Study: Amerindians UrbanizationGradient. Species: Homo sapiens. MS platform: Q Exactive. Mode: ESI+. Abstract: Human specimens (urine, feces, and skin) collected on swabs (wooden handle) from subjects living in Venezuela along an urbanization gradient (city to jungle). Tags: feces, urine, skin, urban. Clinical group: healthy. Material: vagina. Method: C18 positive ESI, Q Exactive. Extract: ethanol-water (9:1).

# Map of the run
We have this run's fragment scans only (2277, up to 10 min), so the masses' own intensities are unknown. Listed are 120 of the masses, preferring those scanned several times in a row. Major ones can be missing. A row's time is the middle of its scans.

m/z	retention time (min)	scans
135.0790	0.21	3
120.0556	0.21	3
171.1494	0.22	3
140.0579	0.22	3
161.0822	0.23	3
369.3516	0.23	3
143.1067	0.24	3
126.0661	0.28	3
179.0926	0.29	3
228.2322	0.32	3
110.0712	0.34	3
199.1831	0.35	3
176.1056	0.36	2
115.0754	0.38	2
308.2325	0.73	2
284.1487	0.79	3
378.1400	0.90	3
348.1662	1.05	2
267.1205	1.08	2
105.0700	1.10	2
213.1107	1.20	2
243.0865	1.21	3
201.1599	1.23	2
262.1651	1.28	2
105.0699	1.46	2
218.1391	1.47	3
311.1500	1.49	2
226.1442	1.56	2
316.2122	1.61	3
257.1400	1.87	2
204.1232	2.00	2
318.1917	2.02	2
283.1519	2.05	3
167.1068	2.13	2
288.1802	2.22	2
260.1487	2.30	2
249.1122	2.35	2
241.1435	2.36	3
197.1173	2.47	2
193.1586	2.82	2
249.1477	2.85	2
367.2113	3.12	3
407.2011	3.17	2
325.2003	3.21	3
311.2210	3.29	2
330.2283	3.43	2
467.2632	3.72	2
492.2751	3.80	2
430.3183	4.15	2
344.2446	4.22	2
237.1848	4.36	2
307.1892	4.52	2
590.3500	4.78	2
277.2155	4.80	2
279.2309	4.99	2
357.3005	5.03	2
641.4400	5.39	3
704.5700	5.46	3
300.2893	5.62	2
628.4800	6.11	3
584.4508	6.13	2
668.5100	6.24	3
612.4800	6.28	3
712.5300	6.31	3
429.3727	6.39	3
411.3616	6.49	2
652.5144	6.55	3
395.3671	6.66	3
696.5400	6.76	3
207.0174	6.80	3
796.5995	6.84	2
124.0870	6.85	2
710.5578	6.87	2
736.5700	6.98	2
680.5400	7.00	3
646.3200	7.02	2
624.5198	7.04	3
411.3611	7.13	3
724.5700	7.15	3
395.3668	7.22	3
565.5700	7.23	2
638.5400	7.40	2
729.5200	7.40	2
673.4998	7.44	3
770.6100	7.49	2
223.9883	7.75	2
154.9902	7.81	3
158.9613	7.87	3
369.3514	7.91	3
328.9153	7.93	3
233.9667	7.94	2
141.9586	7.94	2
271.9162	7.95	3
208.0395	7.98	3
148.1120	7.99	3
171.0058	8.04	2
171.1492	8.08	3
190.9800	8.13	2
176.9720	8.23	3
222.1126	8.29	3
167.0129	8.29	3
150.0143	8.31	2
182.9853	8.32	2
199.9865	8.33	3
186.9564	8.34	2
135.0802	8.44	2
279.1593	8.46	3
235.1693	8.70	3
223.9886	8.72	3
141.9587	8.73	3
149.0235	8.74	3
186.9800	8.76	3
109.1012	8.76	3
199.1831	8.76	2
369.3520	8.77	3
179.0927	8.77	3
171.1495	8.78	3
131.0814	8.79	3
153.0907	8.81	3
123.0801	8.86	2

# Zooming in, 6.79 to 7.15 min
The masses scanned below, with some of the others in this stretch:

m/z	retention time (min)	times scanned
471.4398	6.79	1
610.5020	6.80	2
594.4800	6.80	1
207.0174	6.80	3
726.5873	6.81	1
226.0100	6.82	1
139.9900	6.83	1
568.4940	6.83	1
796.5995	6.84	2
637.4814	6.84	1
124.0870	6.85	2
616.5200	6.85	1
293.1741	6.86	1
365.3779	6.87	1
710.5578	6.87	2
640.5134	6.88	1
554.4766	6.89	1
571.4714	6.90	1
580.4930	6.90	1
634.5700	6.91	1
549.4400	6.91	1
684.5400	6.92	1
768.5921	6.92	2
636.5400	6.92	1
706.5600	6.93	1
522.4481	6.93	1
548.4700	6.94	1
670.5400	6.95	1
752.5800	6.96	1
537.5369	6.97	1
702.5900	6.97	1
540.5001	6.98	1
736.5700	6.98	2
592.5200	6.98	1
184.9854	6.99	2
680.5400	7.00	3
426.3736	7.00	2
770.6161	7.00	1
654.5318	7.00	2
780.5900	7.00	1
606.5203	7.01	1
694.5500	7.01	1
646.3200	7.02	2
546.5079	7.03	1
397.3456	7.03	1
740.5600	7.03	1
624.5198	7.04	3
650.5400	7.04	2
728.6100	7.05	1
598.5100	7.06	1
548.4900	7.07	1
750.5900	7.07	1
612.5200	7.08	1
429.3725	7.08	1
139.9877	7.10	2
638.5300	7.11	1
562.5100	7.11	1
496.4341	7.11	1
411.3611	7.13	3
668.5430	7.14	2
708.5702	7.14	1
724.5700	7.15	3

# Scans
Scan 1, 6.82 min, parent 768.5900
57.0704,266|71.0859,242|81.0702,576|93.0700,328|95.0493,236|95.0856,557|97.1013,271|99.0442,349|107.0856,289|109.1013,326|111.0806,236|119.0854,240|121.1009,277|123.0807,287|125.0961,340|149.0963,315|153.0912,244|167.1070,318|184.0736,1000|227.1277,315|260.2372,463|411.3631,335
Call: Lipid: PC O-36:4 (C44H82NO7P, [M+H]+). Sum composition; the individual chains are not resolved.
Assigned peaks: 57.0704 = C4H9+ | 71.0859 = C5H11+ | 81.0702 = C6H9+ | 93.0700 = C7H9+ | 95.0493 = C6H7O+ | 95.0856 = C7H11+ | 97.1013 = C7H13+ | 99.0442 = C5H7O2+ | 107.0856 = C8H11+ | 109.1013 = C8H13+ | 111.0806 = C7H11O+ | 119.0854 = C9H11+ | 149.0963 = C10H13O+ | 153.0912 = C9H13O2+ | 167.1070 = C10H15O2+ | 184.0736 = C5H15NO4P+ | 227.1277 = C12H19O4+ | 260.2372 = C18H30N+ | 411.3631 = C29H47O+

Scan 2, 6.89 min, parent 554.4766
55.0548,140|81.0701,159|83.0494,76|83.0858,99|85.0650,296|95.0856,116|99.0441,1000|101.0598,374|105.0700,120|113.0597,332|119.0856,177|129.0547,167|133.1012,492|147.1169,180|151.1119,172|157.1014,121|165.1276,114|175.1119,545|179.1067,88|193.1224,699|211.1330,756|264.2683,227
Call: Ion C33H64NO5+, likely [M+H]+ of C33H63NO5; structure open. A better scan would help confirm this.
Structure candidates for C33H63NO5 [M+H]+, most likely first: 0.11 Topostin B-553, CCCCCCCCCCCCCC(CC(=O)NCC(=O)O)OC(=O)CCCCCCCCCCCC(C)C | 0.09 CC(C)CCCCCCCCCCCC(=O)OC(CCCCCCCCCCC(C)C)CC(=O)NCC(=O)O | 0.80 none of these
Assigned peaks: 55.0548 = C4H7+ | 81.0701 = C6H9+ | 83.0494 = C5H7O+ | 83.0858 = C6H11+ | 85.0650 = C5H9O+ | 95.0856 = C7H11+ | 99.0441 = C5H7O2+ | 101.0598 = C5H9O2+ | 105.0700 = C8H9+ | 113.0597 = C6H9O2+ | 119.0856 = C9H11+ | 129.0547 = C6H9O3+ | 147.1169 = C11H15+ | 151.1119 = C10H15O+ | 157.1014 = C12H13+ | 165.1276 = C11H17O+ | 175.1119 = C12H15O+ | 179.1067 = C11H15O2+ | 193.1224 = C12H17O2+ | 211.1330 = C12H19O3+ | 264.2683 = C18H34N+

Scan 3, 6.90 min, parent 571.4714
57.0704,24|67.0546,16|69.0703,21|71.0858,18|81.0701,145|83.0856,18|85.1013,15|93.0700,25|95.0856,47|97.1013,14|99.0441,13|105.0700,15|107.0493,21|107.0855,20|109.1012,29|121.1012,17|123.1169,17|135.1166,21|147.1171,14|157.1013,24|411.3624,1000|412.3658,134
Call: Candidate ion formulas, none certain: C37H63O4+ 0.77. If C37H63O4+: peaks explained: 411.3624 C29H47O+, 95.0856 C7H11+, 81.0701 C6H9+. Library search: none.

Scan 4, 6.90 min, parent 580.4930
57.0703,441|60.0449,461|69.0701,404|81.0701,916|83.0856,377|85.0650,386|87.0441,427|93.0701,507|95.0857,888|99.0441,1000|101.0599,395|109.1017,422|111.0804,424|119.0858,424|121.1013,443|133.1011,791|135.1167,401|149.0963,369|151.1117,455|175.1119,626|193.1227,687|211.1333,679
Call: Candidate ion formulas, none certain: C35H66NO5+ 0.86. If C35H66NO5+: assigned ions: 211.1333 C12H19O3+, 193.1227 C12H17O2+, 175.1119 C12H15O+, 151.1117 C10H15O+, 149.0963 C10H13O+, 135.1167 C10H15+, 119.0858 C9H11+, 111.0804 C7H11O+, 109.1017 C8H13+, 101.0599 C5H9O2+, 99.0441 C5H7O2+, 95.0857 C7H11+, 93.0701 C7H9+, 87.0441 C4H7O2+, 85.0650 C5H9O+, 83.0856 C6H11+, 81.0701 C6H9+, 69.0701 C5H9+, 57.0703 C4H9+. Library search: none.

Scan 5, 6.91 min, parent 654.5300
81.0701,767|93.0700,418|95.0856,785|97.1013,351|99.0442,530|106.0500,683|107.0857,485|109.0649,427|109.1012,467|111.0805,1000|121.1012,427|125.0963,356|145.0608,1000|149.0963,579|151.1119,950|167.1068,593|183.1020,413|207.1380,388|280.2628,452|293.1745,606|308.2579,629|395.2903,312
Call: Tentative composition C38H72NO7+.
Assigned peaks: 81.0701 = C6H9+ | 93.0700 = C7H9+ | 95.0856 = C7H11+ | 97.1013 = C7H13+ | 99.0442 = C5H7O2+ | 107.0857 = C8H11+ | 109.0649 = C7H9O+ | 109.1012 = C8H13+ | 111.0805 = C7H11O+ | 149.0963 = C10H13O+ | 151.1119 = C10H15O+ | 167.1068 = C10H15O2+ | 183.1020 = C10H15O3+ | 207.1380 = C13H19O2+ | 280.2628 = C18H34NO+ | 293.1745 = C17H25O4+ | 308.2579 = C19H34NO2+

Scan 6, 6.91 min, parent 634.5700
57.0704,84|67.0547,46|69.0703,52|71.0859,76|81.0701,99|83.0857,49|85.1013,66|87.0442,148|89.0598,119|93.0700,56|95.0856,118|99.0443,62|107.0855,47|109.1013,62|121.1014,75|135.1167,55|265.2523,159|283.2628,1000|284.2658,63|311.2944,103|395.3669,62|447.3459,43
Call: Low-mass fragments fit 135.1167 C10H15+, 109.1013 C8H13+, 99.0443 C5H7O2+, 95.0856 C7H11+, 93.0700 C7H9+, 89.0598 C4H9O2+, 87.0442 C4H7O2+, 85.1013 C6H13+, 81.0701 C6H9+, 71.0859 C5H11+, 69.0703 C5H9+, 57.0704 C4H9+. Formula: undetermined. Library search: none.

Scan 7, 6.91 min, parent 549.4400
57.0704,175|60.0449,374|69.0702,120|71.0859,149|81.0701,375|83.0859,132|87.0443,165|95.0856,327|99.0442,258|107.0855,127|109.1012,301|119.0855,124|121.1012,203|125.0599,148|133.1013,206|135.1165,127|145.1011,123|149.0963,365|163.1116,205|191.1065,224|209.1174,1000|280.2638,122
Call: Low-mass fragments fit 149.0963 C10H13O+, 145.1011 C11H13+, 135.1165 C10H15+, 125.0599 C7H9O2+, 119.0855 C9H11+, 109.1012 C8H13+, 107.0855 C8H11+, 99.0442 C5H7O2+, 95.0856 C7H11+, 87.0443 C4H7O2+, 83.0859 C6H11+, 81.0701 C6H9+, 71.0859 C5H11+, 69.0702 C5H9+, 60.0449 C2H6NO+, 57.0704 C4H9+. Formula: undetermined. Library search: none.

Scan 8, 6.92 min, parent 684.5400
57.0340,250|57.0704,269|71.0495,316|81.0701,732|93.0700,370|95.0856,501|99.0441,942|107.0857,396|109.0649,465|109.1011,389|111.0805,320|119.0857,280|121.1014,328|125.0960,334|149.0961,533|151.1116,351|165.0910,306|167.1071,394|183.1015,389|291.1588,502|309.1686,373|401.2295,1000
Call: Tentative composition C39H74NO8+.
Assigned peaks: 57.0340 = C3H5O+ | 57.0704 = C4H9+ | 71.0495 = C4H7O+ | 81.0701 = C6H9+ | 93.0700 = C7H9+ | 95.0856 = C7H11+ | 99.0441 = C5H7O2+ | 107.0857 = C8H11+ | 109.0649 = C7H9O+ | 109.1011 = C8H13+ | 111.0805 = C7H11O+ | 119.0857 = C9H11+ | 149.0961 = C10H13O+ | 151.1116 = C10H15O+ | 165.0910 = C10H13O2+ | 167.1071 = C10H15O2+ | 183.1015 = C10H15O3+ | 291.1588 = C17H23O4+ | 309.1686 = C17H25O5+

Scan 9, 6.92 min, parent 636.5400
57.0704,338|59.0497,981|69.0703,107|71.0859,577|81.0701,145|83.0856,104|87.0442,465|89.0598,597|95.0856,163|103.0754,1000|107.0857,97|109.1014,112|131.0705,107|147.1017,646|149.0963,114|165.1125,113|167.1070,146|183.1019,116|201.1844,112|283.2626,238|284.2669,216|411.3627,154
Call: Candidate ion formulas, none certain: C35H74NO8+ 0.75. Top candidate: [M+NH4]+ of C35H70O8. If C35H74NO8+: fragments: 283.2626 C18H35O2+, 201.1844 C12H25O2+, 183.1019 C10H15O3+, 167.1070 C10H15O2+, 165.1125 C7H17O4+, 149.0963 C10H13O+, 147.1017 C7H15O3+, 131.0705 C6H11O3+, 109.1014 C8H13+, 107.0857 C8H11+, 103.0754 C5H11O2+, 95.0856 C7H11+, 87.0442 C4H7O2+, 83.0856 C6H11+, 81.0701 C6H9+, 71.0859 C5H11+, 69.0703 C5H9+, 59.0497 C3H7O+, 57.0704 C4H9+. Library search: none.

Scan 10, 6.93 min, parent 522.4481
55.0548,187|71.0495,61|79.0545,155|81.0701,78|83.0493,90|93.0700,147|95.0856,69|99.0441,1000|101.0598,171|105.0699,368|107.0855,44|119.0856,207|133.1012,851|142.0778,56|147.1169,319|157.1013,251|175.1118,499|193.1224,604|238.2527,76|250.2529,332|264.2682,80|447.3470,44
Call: Low-mass fragments fit 157.1013 C12H13+, 147.1169 C11H15+, 119.0856 C9H11+, 105.0699 C8H9+, 95.0856 C7H11+, 93.0700 C7H9+, 81.0701 C6H9+, 79.0545 C6H7+, 71.0495 C4H7O+, 55.0548 C4H7+. Formula: undetermined. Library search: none.

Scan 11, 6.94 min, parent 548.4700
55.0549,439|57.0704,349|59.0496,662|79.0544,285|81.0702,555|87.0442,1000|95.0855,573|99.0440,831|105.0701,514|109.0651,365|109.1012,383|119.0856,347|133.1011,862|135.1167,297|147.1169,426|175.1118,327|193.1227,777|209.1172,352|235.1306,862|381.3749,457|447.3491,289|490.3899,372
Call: Low-mass fragments fit 147.1169 C11H15+, 135.1167 C10H15+, 119.0856 C9H11+, 109.1012 C8H13+, 109.0651 C7H9O+, 105.0701 C8H9+, 95.0855 C7H11+, 87.0442 C4H7O2+, 81.0702 C6H9+, 79.0544 C6H7+, 59.0496 C3H7O+, 57.0704 C4H9+, 55.0549 C4H7+. Formula: undetermined. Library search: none.

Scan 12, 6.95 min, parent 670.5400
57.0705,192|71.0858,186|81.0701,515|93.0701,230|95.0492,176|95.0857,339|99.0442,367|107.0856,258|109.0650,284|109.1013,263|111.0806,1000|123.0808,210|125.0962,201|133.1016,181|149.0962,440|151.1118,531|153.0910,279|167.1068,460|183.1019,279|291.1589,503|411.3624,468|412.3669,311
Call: Ion C42H72NO5+, likely [M+NH4]+ of C42H68O5; structure open. A better scan would help confirm this.
Structure candidates for C42H68O5 [M+NH4]+, most likely first: 0.12 CCCCCC=CCC=CCCCCCCCC(=O)OC1CCC2(C)C(CCC3C2CC(=O)C2(C)C(C(C)CCC(=O)O)CCC32)C1 (in silico) | 0.88 none of these
Assigned peaks: 57.0705 = C4H9+ | 71.0858 = C5H11+ | 81.0701 = C6H9+ | 93.0701 = C7H9+ | 95.0492 = C6H7O+ | 95.0857 = C7H11+ | 99.0442 = C5H7O2+ | 107.0856 = C8H11+ | 109.0650 = C7H9O+ | 109.1013 = C8H13+ | 111.0806 = C7H11O+ | 149.0962 = C10H13O+ | 151.1118 = C10H15O+ | 153.0910 = C9H13O2+ | 167.1068 = C10H15O2+ | 183.1019 = C10H15O3+ | 291.1589 = C17H23O4+ | 411.3624 = C29H47O+

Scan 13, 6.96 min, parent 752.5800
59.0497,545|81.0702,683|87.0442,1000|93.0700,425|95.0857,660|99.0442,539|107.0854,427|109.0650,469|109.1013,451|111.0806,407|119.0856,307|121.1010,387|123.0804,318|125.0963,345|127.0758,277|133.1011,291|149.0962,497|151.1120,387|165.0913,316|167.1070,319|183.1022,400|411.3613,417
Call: Low-mass fragments fit 151.1120 C10H15O+, 127.0758 C7H11O2+, 119.0856 C9H11+, 111.0806 C7H11O+, 109.1013 C8H13+, 107.0854 C8H11+, 95.0857 C7H11+, 93.0700 C7H9+, 87.0442 C4H7O2+, 81.0702 C6H9+, 59.0497 C3H7O+. Candidate ion formulas, none certain: C40H83NO9P+ 0.34; C47H78NO6+ 0.20. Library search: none.

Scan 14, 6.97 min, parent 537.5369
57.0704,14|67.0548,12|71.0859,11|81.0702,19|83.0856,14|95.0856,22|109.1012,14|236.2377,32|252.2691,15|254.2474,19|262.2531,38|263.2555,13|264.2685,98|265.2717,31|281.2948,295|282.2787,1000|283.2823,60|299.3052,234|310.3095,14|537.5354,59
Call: Tentative composition C34H69N2O2+.
Structure candidates for C34H68N2O2 [M+H]+, most likely first: 0.26 N-[2-(hexadecanoylamino)ethyl]hexadecanamide, CCCCCCCCCCCCCCCC(=O)NCCNC(=O)CCCCCCCCCCCCCCC | 0.04 N-(2-aminoethyl)-N-hexadecanoylhexadecanamide, CCCCCCCCCCCCCCCC(=O)N(CCN)C(=O)CCCCCCCCCCCCCCC | 0.70 none of these
Assigned peaks: 264.2685 = C18H34N+ | 281.2948 = C18H37N2+ | 282.2787 = C18H36NO+ | 299.3052 = C18H39N2O+ | 537.5354 = C34H69N2O2+ precursor

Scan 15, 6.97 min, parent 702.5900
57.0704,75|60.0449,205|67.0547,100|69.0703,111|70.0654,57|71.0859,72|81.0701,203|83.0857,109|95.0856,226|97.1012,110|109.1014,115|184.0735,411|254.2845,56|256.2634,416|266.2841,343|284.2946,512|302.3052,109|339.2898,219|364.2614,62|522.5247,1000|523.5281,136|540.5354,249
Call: Losses from the precursor: C6H10O5 to 540.5354, C6H12O6 to 522.5247. Candidate ion formulas, none certain: C40H80NO8+ 0.59. Top candidate: [M+H]+ of C40H79NO8. If C40H80NO8+: assigned product ions: 540.5354 C34H70NO3+, 522.5247 C34H68NO2+, 339.2898 C21H39O3+, 302.3052 C18H40NO2+, 284.2946 C18H38NO+, 266.2841 C18H36N+, 256.2634 C16H34NO+, 254.2845 C17H36N+, 109.1014 C8H13+, 97.1012 C7H13+, 95.0856 C7H11+, 83.0857 C6H11+, 81.0701 C6H9+, 71.0859 C5H11+, 70.0654 C4H8N+, 69.0703 C5H9+, 67.0547 C5H7+, 60.0449 C2H6NO+, 57.0704 C4H9+. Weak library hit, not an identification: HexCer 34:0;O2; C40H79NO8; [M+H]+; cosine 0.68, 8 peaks. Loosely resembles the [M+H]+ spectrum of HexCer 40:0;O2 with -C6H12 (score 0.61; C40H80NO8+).

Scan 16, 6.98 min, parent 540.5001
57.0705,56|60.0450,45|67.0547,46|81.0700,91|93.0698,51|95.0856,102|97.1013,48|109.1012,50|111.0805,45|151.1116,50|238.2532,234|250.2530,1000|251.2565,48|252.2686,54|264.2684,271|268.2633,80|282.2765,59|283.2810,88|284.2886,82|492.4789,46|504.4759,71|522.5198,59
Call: Ion formula C33H66NO4+; adduct and structure open.
Assigned peaks: 57.0705 = C4H9+ | 60.0450 = C2H6NO+ | 67.0547 = C5H7+ | 81.0700 = C6H9+ | 93.0698 = C7H9+ | 95.0856 = C7H11+ | 97.1013 = C7H13+ | 109.1012 = C8H13+ | 111.0805 = C7H11O+ | 151.1116 = C10H15O+ | 238.2532 = C16H32N+ | 250.2530 = C17H32N+ | 252.2686 = C17H34N+ | 264.2684 = C18H34N+ | 268.2633 = C17H34NO+ | 492.4789 = C32H62NO2+ (CH4O2 lost) | 504.4759 = C33H62NO2+ (2 H2O lost)

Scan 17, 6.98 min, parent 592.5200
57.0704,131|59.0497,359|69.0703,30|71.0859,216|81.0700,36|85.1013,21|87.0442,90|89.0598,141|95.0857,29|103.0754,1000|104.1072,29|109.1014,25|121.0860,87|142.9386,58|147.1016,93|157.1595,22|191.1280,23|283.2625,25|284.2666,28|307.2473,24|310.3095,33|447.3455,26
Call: Low-mass fragments fit 89.0598 C4H9O2+, 87.0442 C4H7O2+, 71.0859 C5H11+, 59.0497 C3H7O+, 57.0704 C4H9+. Formula: undetermined. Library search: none.

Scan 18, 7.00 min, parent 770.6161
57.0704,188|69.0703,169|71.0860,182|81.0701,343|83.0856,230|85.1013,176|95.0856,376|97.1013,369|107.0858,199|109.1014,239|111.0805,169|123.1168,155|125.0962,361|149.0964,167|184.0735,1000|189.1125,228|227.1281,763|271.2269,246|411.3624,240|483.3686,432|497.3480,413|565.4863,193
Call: Low-mass fragments fit 149.0964 C10H13O+, 123.1168 C9H15+, 109.1014 C8H13+, 107.0858 C8H11+, 97.1013 C7H13+, 95.0856 C7H11+, 85.1013 C6H13+, 83.0856 C6H11+, 81.0701 C6H9+, 71.0860 C5H11+, 69.0703 C5H9+, 57.0704 C4H9+. Formula: undetermined. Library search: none.

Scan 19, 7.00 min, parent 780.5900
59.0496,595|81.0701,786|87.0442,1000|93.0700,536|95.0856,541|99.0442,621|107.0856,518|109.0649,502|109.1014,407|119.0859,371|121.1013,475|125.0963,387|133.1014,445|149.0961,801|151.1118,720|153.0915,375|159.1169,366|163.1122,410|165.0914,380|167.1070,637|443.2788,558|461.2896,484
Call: Low-mass fragments fit 163.1122 C11H15O+, 159.1169 C12H15+, 119.0859 C9H11+, 109.1014 C8H13+, 107.0856 C8H11+, 95.0856 C7H11+, 93.0700 C7H9+, 87.0442 C4H7O2+, 81.0701 C6H9+, 59.0496 C3H7O+. Formula: undetermined. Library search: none.

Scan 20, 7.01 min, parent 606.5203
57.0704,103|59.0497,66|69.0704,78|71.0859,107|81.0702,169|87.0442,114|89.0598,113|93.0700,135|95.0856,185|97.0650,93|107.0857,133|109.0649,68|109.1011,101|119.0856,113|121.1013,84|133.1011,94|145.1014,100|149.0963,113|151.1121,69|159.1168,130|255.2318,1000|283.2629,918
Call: Low-mass fragments fit 159.1168 C12H15+, 151.1121 C10H15O+, 149.0963 C10H13O+, 145.1014 C11H13+, 119.0856 C9H11+, 109.1011 C8H13+, 107.0857 C8H11+, 97.0650 C6H9O+, 95.0856 C7H11+, 93.0700 C7H9+, 89.0598 C4H9O2+, 87.0442 C4H7O2+, 81.0702 C6H9+, 71.0859 C5H11+, 69.0704 C5H9+, 59.0497 C3H7O+, 57.0704 C4H9+. Candidate ion formulas, none certain: C36H68N3O4+ 0.15. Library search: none.

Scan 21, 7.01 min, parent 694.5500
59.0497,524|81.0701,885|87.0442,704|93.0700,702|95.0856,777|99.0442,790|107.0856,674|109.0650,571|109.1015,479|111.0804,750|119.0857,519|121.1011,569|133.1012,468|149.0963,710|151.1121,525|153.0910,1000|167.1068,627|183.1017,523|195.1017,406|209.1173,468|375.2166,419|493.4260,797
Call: Low-mass fragments fit 151.1121 C10H15O+, 149.0963 C10H13O+, 119.0857 C9H11+, 109.1015 C8H13+, 109.0650 C7H9O+, 107.0856 C8H11+, 99.0442 C5H7O2+, 95.0856 C7H11+, 93.0700 C7H9+, 87.0442 C4H7O2+, 81.0701 C6H9+, 59.0497 C3H7O+. Formula: undetermined. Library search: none.

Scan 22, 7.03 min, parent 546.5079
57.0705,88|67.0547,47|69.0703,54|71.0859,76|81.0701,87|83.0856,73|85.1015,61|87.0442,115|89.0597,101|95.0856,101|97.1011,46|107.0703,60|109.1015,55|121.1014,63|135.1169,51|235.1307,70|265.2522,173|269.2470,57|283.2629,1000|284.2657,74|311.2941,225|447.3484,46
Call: Low-mass fragments fit 135.1169 C10H15+, 109.1015 C8H13+, 107.0703 C4H11O3+, 95.0856 C7H11+, 89.0597 C4H9O2+, 87.0442 C4H7O2+, 85.1015 C6H13+, 83.0856 C6H11+, 81.0701 C6H9+, 71.0859 C5H11+, 69.0703 C5H9+, 57.0705 C4H9+. Candidate ion formulas, none certain: C32H68NO5+ 0.43. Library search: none.

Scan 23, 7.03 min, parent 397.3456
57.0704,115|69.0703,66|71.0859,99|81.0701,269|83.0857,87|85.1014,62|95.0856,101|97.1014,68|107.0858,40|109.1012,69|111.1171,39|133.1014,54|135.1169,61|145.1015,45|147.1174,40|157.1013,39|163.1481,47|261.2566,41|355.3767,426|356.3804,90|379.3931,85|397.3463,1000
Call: Ion C28H45O+, likely [M+H]+ of C28H44O; structure open.
Structure candidates for C28H44O [M+H]+, most likely first: 0.10 campesta-3,5-dien-7-one, CC(C)C(C)CCC(C)C1CCC2C3C(=O)C=C4C=CCCC4(C)C3CCC12C | 0.90 none of these
Assigned peaks: 57.0704 = C4H9+ | 69.0703 = C5H9+ | 71.0859 = C5H11+ | 81.0701 = C6H9+ | 83.0857 = C6H11+ | 85.1014 = C6H13+ | 95.0856 = C7H11+ | 97.1014 = C7H13+ | 107.0858 = C8H11+ | 109.1012 = C8H13+ | 111.1171 = C8H15+ | 135.1169 = C10H15+ | 145.1015 = C11H13+ | 147.1174 = C11H15+ | 157.1013 = C12H13+ | 163.1481 = C12H19+ | 261.2566 = C19H33+ (C9H12O lost) | 397.3463 = C28H45O+ precursor

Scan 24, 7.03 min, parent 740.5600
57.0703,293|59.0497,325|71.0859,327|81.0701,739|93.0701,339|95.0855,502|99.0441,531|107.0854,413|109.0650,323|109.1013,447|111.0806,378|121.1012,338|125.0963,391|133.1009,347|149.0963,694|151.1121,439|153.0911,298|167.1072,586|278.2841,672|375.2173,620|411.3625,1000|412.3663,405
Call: Tentative composition C40H79NNaO9+. This ion alone may not settle the call.
Assigned peaks: 57.0703 = C4H9+ | 59.0497 = C3H7O+ | 71.0859 = C5H11+ | 81.0701 = C6H9+ | 93.0701 = C7H9+ | 95.0855 = C7H11+ | 99.0441 = C5H7O2+ | 107.0854 = C8H11+ | 109.0650 = C7H9O+ | 109.1013 = C8H13+ | 111.0806 = C7H11O+ | 149.0963 = C10H13O+ | 151.1121 = C10H15O+ | 153.0911 = C9H13O2+ | 167.1072 = C10H15O2+ | 278.2841 = C19H36N+ | 375.2173 = C22H31O5+

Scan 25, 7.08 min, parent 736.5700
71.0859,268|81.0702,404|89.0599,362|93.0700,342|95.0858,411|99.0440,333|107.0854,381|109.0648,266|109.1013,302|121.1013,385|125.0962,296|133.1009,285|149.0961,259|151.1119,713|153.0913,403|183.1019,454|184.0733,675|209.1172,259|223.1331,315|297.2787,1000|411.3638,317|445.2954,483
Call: Low-mass fragments fit 109.1013 C8H13+, 107.0854 C8H11+, 95.0858 C7H11+, 93.0700 C7H9+, 89.0599 C4H9O2+, 81.0702 C6H9+, 71.0859 C5H11+. Commonly read as 89.0599 (polyethylene glycol unit), though other structures fit. Formula: undetermined. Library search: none.

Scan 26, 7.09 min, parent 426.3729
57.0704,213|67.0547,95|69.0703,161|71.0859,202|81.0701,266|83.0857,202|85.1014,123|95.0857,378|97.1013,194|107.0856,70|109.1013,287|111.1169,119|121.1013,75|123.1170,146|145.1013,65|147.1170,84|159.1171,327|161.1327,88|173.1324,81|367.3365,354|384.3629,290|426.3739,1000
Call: Ion formula C29H48NO+; adduct and structure open. This ion alone may not settle the call.
Assigned peaks: 57.0704 = C4H9+ | 67.0547 = C5H7+ | 69.0703 = C5H9+ | 71.0859 = C5H11+ | 81.0701 = C6H9+ | 83.0857 = C6H11+ | 85.1014 = C6H13+ | 95.0857 = C7H11+ | 97.1013 = C7H13+ | 107.0856 = C8H11+ | 109.1013 = C8H13+ | 111.1169 = C8H15+ | 123.1170 = C9H15+ | 145.1013 = C11H13+ | 147.1170 = C11H15+ | 159.1171 = C12H15+ | 161.1327 = C12H17+ | 173.1324 = C13H17+ | 367.3365 = C27H43+ (C2H5NO lost) | 384.3629 = C27H46N+ (C2H2O lost) | 426.3739 = C29H48NO+ precursor

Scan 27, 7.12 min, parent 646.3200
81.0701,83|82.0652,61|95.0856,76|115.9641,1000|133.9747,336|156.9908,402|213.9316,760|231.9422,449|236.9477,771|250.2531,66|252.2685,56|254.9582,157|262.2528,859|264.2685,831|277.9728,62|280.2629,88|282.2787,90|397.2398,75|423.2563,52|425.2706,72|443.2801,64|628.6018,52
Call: Low-mass fragments fit 95.0856 C7H11+, 82.0652 C5H8N+, 81.0701 C6H9+. Formula: undetermined. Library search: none.

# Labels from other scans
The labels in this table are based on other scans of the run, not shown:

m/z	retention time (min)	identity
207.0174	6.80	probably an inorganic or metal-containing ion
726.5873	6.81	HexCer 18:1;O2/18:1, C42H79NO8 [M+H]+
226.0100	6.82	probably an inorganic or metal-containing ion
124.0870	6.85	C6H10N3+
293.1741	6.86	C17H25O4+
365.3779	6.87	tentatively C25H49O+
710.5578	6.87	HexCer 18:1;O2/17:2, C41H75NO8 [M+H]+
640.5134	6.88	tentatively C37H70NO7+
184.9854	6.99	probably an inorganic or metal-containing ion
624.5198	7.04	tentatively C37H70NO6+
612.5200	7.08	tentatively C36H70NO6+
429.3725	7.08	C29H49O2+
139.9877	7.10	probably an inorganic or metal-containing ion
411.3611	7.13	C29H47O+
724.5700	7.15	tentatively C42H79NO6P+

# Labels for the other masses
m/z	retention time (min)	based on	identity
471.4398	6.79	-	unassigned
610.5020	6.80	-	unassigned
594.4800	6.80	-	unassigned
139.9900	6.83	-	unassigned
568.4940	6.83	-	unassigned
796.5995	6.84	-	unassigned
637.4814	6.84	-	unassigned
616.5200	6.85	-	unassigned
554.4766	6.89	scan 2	probably C33H63NO5 [M+H]+
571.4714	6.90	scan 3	unassigned
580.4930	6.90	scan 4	unassigned
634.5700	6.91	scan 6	unassigned
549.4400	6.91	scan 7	unassigned
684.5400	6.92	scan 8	tentatively C39H74NO8+
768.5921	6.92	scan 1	PC O-36:4, C44H82NO7P [M+H]+
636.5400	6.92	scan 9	unassigned
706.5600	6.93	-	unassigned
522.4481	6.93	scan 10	unassigned
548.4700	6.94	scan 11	unassigned
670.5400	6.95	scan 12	probably C42H68O5 [M+NH4]+
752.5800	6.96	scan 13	unassigned
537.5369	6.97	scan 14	tentatively C34H69N2O2+
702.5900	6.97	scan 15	unassigned
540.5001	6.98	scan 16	C33H66NO4+
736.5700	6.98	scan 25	unassigned
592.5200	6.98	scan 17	unassigned
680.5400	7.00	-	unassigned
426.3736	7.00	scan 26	probably C29H48NO+
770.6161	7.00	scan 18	unassigned
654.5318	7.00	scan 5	tentatively C38H72NO7+
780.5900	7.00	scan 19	unassigned
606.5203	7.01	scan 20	unassigned
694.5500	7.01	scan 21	unassigned
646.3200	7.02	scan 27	unassigned
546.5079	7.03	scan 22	unassigned
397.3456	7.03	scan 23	probably C28H44O [M+H]+
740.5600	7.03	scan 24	tentatively C40H79NNaO9+
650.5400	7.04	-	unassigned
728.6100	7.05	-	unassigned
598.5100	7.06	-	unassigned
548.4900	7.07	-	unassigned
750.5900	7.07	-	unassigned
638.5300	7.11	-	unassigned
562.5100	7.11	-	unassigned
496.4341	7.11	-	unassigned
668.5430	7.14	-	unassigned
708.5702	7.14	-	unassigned